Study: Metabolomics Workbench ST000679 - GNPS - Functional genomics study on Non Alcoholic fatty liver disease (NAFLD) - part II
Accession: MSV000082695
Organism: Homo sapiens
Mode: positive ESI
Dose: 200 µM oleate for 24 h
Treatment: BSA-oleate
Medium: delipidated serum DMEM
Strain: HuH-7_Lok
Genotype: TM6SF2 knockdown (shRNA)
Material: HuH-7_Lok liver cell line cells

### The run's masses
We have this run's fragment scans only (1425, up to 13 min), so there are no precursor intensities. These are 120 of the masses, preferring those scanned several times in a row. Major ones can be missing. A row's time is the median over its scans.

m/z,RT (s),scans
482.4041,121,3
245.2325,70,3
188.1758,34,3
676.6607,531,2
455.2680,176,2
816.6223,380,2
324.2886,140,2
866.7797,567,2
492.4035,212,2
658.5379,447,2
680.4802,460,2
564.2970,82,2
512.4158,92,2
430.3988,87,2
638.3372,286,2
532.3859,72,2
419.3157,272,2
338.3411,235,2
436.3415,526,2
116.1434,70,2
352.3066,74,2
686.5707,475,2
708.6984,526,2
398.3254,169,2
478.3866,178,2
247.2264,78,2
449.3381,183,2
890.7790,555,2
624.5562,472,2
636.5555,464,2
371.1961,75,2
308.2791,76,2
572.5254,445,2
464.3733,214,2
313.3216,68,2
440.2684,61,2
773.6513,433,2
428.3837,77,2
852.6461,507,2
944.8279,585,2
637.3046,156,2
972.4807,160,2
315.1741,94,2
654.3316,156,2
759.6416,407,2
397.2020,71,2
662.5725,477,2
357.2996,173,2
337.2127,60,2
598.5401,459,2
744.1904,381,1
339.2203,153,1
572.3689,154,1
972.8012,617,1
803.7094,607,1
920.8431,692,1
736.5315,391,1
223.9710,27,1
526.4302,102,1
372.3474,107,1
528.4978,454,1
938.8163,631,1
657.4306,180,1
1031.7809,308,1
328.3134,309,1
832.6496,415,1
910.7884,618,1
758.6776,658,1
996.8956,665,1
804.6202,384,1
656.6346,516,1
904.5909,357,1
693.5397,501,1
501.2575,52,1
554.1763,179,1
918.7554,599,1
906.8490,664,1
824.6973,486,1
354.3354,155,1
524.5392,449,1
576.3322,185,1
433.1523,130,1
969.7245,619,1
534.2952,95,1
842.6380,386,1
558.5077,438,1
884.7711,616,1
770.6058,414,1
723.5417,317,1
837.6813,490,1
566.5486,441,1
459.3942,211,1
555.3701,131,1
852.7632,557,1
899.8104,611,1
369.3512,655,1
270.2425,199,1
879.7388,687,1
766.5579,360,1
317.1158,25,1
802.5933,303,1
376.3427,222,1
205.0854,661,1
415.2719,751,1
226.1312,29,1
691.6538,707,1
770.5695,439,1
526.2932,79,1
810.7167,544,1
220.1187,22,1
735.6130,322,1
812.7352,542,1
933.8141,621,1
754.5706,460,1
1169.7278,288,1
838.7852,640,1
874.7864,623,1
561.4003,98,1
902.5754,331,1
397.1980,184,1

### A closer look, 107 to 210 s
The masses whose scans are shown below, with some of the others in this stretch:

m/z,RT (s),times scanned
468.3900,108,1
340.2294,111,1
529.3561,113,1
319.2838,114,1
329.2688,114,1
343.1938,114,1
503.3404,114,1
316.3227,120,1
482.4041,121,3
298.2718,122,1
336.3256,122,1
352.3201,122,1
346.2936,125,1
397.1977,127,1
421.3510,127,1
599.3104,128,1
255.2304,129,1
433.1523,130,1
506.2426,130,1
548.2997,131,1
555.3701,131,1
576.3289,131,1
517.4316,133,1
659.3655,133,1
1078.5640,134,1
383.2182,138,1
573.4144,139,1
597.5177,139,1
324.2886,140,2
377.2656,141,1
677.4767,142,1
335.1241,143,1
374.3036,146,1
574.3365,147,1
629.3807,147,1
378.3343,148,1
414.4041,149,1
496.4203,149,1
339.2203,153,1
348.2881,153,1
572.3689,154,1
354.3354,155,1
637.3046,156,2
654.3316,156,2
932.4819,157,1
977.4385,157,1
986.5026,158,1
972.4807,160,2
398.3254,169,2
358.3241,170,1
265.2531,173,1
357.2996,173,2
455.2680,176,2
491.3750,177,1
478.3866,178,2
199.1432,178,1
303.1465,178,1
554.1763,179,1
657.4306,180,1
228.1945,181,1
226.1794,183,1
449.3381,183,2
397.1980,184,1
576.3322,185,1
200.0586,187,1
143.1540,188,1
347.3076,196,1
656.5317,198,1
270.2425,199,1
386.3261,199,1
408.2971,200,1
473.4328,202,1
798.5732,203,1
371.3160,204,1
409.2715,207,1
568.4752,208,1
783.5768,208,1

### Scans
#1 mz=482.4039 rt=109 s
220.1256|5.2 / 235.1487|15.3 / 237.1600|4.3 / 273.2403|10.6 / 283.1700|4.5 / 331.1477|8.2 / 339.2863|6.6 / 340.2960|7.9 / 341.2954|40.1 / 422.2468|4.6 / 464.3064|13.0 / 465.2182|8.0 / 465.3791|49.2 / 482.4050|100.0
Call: Ion formula probably C25H56NO7+. This scan alone may not settle the call.

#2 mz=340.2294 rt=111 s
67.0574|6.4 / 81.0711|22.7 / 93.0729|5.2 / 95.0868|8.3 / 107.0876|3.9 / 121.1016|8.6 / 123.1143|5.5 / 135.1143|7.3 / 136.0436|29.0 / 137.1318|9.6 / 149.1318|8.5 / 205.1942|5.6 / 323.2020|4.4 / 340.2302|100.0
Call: Mass differences fit NH3 to 323.2020. Low-mass fragments fit 149.1318 C11H17+, 137.1318 C10H17+, 121.1016 C9H13+.

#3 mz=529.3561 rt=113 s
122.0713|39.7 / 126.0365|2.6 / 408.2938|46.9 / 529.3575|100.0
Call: Ion C30H49N4O2S+, likely [M]+ of C30H49N4O2S; structure open. (p = 0.88). Likely class: Diazines.
Peak assignments:
122.0713 C6H8N3+
126.0365 C6H8NS+
408.2938 C24H42NO2S+
529.3575 C30H49N4O2S+ (precursor)
Ranked candidates for C30H49N4O2S [M]+:
0.14 CCCCCCCCC=CCCCCCCCC(=O)OCCc1sc[n+](Cc2cnc(C)nc2N)c1C (in silico)
0.86 not listed

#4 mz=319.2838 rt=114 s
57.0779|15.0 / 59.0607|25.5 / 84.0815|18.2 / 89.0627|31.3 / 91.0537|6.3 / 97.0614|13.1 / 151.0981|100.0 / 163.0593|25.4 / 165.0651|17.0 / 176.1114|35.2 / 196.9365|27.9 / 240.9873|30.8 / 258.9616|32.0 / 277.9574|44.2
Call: Low-mass fragments fit 91.0537 C7H7+, 84.0815 C5H10N+, 59.0607 C2H7N2+. Possible markers: 84.0815 (lysine or pipecolate immonium).

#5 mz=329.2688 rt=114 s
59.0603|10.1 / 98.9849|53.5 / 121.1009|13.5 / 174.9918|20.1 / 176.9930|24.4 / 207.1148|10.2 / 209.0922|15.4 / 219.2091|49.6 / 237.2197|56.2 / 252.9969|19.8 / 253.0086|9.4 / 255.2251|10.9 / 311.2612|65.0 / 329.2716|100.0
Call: Low-mass fragments fit 121.1009 C9H13+, 59.0603 C2H7N2+.

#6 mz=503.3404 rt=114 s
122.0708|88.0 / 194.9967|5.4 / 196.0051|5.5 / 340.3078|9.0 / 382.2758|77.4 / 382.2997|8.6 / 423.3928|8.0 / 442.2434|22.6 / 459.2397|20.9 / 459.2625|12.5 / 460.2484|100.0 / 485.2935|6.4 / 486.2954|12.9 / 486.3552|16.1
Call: Ion C28H47N4O2S+, likely [M]+ of C28H47N4O2S; structure open.

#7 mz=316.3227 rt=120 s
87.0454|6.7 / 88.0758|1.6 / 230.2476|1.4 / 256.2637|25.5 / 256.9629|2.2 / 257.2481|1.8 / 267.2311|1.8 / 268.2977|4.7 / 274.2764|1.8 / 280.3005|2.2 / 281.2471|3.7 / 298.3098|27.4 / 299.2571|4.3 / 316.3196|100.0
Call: Candidate ion formulas, none certain: C19H42NO2+, score 0.68. Top candidate: [M+H]+ of C19H41NO2. Assuming C19H42NO2+: assigned ions: 298.3098 C19H40NO+, 280.3005 C19H38N+, 257.2481 C16H33O2+, 256.2637 C16H34NO+, 230.2476 C14H32NO+, 88.0758 C4H10NO+.

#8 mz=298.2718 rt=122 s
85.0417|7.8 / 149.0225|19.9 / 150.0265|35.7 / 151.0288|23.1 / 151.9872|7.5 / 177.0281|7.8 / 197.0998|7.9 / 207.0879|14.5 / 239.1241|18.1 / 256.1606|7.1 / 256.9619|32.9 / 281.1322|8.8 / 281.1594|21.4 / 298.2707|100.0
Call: Not annotated.

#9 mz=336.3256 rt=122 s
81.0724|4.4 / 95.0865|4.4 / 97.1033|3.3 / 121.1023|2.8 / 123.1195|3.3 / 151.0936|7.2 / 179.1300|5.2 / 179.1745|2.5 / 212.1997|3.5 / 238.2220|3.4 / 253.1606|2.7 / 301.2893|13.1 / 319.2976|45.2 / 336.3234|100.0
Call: Candidate ion formulas, none certain: C22H42NO+, score 0.86. Top candidate: [M+H]+ of C22H41NO. Assuming C22H42NO+: fragment formulas: 319.2976 C22H39O+, 301.2893 C22H37+, 212.1997 C13H26NO+. Mass differences fit NH3 to 319.2976, H2O + NH3 to 301.2893.

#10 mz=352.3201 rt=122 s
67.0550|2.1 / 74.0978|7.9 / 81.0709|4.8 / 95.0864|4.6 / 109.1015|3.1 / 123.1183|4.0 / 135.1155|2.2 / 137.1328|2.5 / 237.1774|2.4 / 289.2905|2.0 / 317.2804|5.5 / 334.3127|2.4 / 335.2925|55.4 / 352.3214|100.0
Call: Ion formula C22H42NO2+; adduct and structure open. (p = 0.99).
Peak assignments:
95.0864 C7H11+
109.1015 C8H13+
137.1328 C10H17+
335.2925 C22H39O2+ loss of NH3
352.3214 C22H42NO2+ (precursor)

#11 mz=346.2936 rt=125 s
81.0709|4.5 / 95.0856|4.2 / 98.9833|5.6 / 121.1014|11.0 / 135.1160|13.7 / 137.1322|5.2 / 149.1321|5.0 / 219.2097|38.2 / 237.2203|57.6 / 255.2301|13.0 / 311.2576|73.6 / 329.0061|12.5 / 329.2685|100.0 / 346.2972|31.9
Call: Ion C19H40NO4+, likely [M+NH4]+ of C19H36O4; structure open. (p = 0.98). Likely class: Glycerolipids.
Peak assignments:
95.0856 C7H11+
121.1014 C9H13+
135.1160 C10H15+
137.1322 C10H17+
149.1321 C11H17+
219.2097 C16H27+
237.2203 C16H29O+
311.2576 C19H35O3+ loss of H2O + NH3
329.2685 C19H37O4+ loss of NH3
346.2972 C19H40NO4+ (precursor)

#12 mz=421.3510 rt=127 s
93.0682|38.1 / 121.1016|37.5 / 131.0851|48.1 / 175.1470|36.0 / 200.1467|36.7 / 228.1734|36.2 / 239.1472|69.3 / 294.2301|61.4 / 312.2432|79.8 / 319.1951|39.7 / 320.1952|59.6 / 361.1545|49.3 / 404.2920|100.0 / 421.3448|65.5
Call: Low-mass fragments fit 131.0851 C10H11+, 121.1016 C9H13+.

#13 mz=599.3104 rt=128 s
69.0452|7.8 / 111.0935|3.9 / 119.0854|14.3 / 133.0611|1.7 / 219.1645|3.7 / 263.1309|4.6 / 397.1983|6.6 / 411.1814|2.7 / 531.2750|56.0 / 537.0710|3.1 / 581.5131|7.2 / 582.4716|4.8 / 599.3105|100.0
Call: Low-mass fragments fit 119.0854 C9H11+, 69.0452 C3H5N2+.

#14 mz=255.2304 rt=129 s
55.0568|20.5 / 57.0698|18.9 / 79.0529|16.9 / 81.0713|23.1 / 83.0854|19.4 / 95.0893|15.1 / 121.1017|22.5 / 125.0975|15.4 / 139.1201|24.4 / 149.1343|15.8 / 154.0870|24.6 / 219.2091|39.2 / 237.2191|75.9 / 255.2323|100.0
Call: Ion formula probably C16H31O2+.

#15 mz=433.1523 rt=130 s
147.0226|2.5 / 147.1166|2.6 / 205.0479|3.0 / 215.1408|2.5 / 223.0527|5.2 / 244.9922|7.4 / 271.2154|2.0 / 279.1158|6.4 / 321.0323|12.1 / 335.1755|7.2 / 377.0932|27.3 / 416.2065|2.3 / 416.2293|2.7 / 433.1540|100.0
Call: Mass differences fit H3PO4 to 335.1755. Low-mass fragments fit 147.1166 C11H15+.

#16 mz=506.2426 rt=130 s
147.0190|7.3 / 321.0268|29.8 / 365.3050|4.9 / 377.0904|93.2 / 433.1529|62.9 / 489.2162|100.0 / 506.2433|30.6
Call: Ion C23H42NO7P2+, likely [M+NH4]+ of C23H38O7P2; structure open. (p = 0.81).
Peak assignments:
321.0268 C11H15O7P2+
377.0904 C15H23O7P2+
433.1529 C19H31O7P2+ loss of C4H11N
489.2162 C23H39O7P2+ loss of NH3
506.2433 C23H42NO7P2+ (precursor)
Ranked candidates for C23H38O7P2 [M+NH4]+:
0.18 CC(C)(C)c1cc(C(C)(C)C)c(OP2OCC3(CO2)COP(=O)(O)OC3)c(C(C)(C)C)c1 (in silico)
0.82 not listed

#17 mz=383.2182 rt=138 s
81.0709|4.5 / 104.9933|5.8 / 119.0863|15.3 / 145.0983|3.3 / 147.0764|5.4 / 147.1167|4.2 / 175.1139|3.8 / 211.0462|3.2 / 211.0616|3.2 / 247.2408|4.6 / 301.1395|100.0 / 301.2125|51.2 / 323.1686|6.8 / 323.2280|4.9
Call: Candidate ion formulas, none certain: C19H31N2O6+, score 0.14. Low-mass fragments fit 147.0764 C5H11N2O3+, 119.0863 C9H11+.

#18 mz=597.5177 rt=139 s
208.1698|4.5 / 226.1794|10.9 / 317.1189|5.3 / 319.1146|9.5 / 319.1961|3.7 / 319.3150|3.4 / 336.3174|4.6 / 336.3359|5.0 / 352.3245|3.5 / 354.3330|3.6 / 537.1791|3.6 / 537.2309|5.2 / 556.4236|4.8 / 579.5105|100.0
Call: Candidate ion formulas, none certain: C35H69N2O5+, score 0.74. Top candidate: [M+H]+ of C35H68N2O5. Assuming C35H69N2O5+: assigned product ions: 579.5105 C35H67N2O4+, 226.1794 C13H24NO2+, 208.1698 C13H22NO+.

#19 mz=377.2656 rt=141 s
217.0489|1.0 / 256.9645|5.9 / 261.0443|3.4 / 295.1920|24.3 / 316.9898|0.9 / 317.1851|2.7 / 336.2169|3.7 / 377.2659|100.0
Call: Ion formula C21H38NaO4+; adduct and structure open. Another ion of the same compound would help confirm this.

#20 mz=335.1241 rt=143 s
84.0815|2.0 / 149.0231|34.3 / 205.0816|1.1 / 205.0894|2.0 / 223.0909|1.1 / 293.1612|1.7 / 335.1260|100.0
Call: Candidate ion formulas, none certain: C16H19N2O6+, score 0.72. Top candidate: [M+H]+ of C16H18N2O6. Assuming C16H19N2O6+: fragments: 149.0231 C8H5O3+, 84.0815 C5H10N+.

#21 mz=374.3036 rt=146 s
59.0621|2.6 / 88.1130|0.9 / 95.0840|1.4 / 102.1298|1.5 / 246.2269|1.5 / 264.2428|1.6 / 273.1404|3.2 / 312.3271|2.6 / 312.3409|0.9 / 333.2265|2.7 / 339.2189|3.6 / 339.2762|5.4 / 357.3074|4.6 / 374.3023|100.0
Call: Ion formula C22H41NNaO2+; adduct and structure open. Another ion of the same compound would help confirm this.

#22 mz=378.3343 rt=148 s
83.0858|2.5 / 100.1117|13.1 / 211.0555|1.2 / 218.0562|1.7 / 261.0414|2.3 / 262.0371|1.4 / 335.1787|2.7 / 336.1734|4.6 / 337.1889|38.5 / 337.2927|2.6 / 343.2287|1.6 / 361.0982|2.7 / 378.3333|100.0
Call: Low-mass fragments fit 100.1117 C6H14N+, 83.0858 C6H11+.

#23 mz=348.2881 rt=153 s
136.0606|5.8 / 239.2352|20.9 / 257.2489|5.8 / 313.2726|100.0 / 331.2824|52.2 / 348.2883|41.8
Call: Ion formula probably C20H39NNaO2+. Another ion of the same compound would help confirm this. (p = 0.77).
Peak assignments:
257.2489 C16H33O2+ loss of C4H6NNa
348.2883 C20H39NNaO2+ (precursor)

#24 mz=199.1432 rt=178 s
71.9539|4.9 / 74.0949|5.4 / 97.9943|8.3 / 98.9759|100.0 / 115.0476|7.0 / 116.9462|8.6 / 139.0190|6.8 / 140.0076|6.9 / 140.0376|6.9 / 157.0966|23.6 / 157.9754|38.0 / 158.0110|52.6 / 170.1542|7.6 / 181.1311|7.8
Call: Mass differences fit C3H6 to 157.0966.

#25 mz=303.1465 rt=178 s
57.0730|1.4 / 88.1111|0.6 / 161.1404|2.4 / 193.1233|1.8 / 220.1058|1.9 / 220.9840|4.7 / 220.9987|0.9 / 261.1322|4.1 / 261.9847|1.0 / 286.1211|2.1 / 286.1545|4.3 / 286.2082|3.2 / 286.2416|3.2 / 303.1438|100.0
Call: Mass differences fit NH3 to 286.1211. Low-mass fragments fit 161.1404 C6H17N4O+.

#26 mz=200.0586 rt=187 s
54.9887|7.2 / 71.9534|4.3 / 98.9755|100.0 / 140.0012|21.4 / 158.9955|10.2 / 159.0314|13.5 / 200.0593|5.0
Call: Probably not a sample metabolite as such: calcium adduct ion, CaC7H14NO3+. (p = 0.58)

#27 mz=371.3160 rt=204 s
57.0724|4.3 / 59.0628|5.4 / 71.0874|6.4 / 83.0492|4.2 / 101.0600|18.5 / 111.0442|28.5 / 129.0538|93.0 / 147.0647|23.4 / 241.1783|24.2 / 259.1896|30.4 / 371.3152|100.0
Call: Level 2: Di(2-ethylhexyl) adipate | C22H42O4 | [M+H]+ | C(CC)(CCCC)COC(=O)CCCCC(=O)OCC(CC)CCCC A positional isomer or stereoisomer could give the same spectrum. Compound class: Lipids and lipid-like molecules / Fatty Acyls.
Peak assignments:
83.0492 C5H7O+
101.0600 C5H9O2+
111.0442 C6H7O2+
129.0538 C6H9O3+
147.0647 C6H11O4+
241.1783 C14H25O3+ (*C(=O)CCCCC(=O)OCC(CC)CCCC)
259.1896 C14H27O4+ (*OC(=O)CCCCC(=O)OCC(CC)CCCC)
371.3152 C22H43O4+ (precursor)

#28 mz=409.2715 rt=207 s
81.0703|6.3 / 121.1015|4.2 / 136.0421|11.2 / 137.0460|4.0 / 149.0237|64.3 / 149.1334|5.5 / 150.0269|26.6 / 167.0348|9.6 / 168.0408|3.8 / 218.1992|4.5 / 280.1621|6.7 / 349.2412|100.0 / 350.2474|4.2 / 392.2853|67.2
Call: Comes out with scan 27, and together they fit one molecule, C22H42O4, as [M+H]+ there and [M+K]+ here. That would make the ion C22H42KO4+.

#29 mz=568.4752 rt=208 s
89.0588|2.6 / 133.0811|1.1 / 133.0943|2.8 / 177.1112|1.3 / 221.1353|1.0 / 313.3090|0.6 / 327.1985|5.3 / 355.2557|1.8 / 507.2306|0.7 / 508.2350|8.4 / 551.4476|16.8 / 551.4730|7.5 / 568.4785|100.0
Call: Mass differences fit NH3 to 551.4476. Low-mass fragments fit 89.0588 C4H9O2+. Possible markers: 89.0588 (polyethylene glycol unit).

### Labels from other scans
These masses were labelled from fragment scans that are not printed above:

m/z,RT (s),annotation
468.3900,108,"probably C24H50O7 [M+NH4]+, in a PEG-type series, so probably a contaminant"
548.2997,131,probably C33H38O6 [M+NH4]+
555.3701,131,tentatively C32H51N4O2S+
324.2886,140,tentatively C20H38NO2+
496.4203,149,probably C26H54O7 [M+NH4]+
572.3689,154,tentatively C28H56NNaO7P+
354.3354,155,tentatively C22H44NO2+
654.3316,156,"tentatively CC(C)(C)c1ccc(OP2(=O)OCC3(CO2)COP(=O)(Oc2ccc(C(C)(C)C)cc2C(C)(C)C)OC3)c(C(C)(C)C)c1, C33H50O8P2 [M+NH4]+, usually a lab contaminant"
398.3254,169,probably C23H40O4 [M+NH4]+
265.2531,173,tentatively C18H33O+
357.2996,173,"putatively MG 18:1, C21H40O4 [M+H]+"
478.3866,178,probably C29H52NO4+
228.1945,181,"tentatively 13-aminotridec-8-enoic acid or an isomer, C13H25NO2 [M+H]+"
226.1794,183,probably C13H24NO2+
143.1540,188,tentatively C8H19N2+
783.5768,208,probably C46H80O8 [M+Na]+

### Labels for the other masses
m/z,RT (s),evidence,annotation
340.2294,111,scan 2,unknown
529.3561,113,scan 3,probably C30H49N4O2S [M]+
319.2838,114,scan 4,unknown
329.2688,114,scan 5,unknown
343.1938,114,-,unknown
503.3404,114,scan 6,probably C28H47N4O2S [M]+
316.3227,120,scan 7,unknown
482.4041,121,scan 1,tentatively C25H56NO7+
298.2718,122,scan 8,unknown
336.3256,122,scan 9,unknown
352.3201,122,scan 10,C22H42NO2+
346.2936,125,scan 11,probably C19H36O4 [M+NH4]+
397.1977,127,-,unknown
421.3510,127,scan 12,unknown
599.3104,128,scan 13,unknown
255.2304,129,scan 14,tentatively C16H31O2+
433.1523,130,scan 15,unknown
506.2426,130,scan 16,probably C23H38O7P2 [M+NH4]+
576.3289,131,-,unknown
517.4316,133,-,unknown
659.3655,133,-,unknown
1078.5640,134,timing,probably [2M+NH4]+ of the molecule that gives 548.2997 (C33H38O6)
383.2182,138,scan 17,unknown
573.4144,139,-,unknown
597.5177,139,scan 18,unknown
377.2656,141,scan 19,probably C21H38NaO4+
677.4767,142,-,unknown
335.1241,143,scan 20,unknown
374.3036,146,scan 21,probably C22H41NNaO2+
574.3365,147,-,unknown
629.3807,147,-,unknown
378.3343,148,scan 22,unknown
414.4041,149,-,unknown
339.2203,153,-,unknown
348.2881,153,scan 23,tentatively C20H39NNaO2+
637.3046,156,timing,"probably [M+H]+ of the molecule that gives 654.3316 (C33H50O8P2), usually a lab contaminant"
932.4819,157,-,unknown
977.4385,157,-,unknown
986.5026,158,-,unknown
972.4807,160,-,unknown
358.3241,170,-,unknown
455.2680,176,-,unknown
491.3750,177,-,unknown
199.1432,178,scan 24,unknown
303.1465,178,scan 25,unknown
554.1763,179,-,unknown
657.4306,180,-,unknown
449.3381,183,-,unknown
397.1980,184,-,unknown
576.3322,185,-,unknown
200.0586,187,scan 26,probably a calcium adduct ion
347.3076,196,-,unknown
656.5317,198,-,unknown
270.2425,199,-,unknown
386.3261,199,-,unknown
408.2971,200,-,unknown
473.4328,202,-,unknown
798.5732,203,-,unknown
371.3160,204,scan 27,"putatively Di(2-ethylhexyl) adipate, C22H42O4 [M+H]+, usually a lab contaminant"
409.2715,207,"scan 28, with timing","probably [M+K]+ of the molecule that gives 371.3160 (putatively Di(2-ethylhexyl) adipate), usually a lab contaminant"
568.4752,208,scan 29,unknown

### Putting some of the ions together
- At 131 s, 2 masses probably come from one molecule, C33H38O6: 548.2997 [M+NH4]+ and 1078.5640 [2M+NH4]+.
- At 156 s, 2 masses probably come from one molecule, tentatively CC(C)(C)c1ccc(OP2(=O)OCC3(CO2)COP(=O)(Oc2ccc(C(C)(C)C)cc2C(C)(C)C)OC3)c(C(C)(C)C)c1 (C33H50O8P2), usually a lab contaminant: 654.3316 [M+NH4]+ and 637.3046 [M+H]+.
- At 204 s, 2 masses probably come from one molecule, putatively Di(2-ethylhexyl) adipate (C22H42O4), usually a lab contaminant: 371.3160 [M+H]+ and 409.2715 [M+K]+.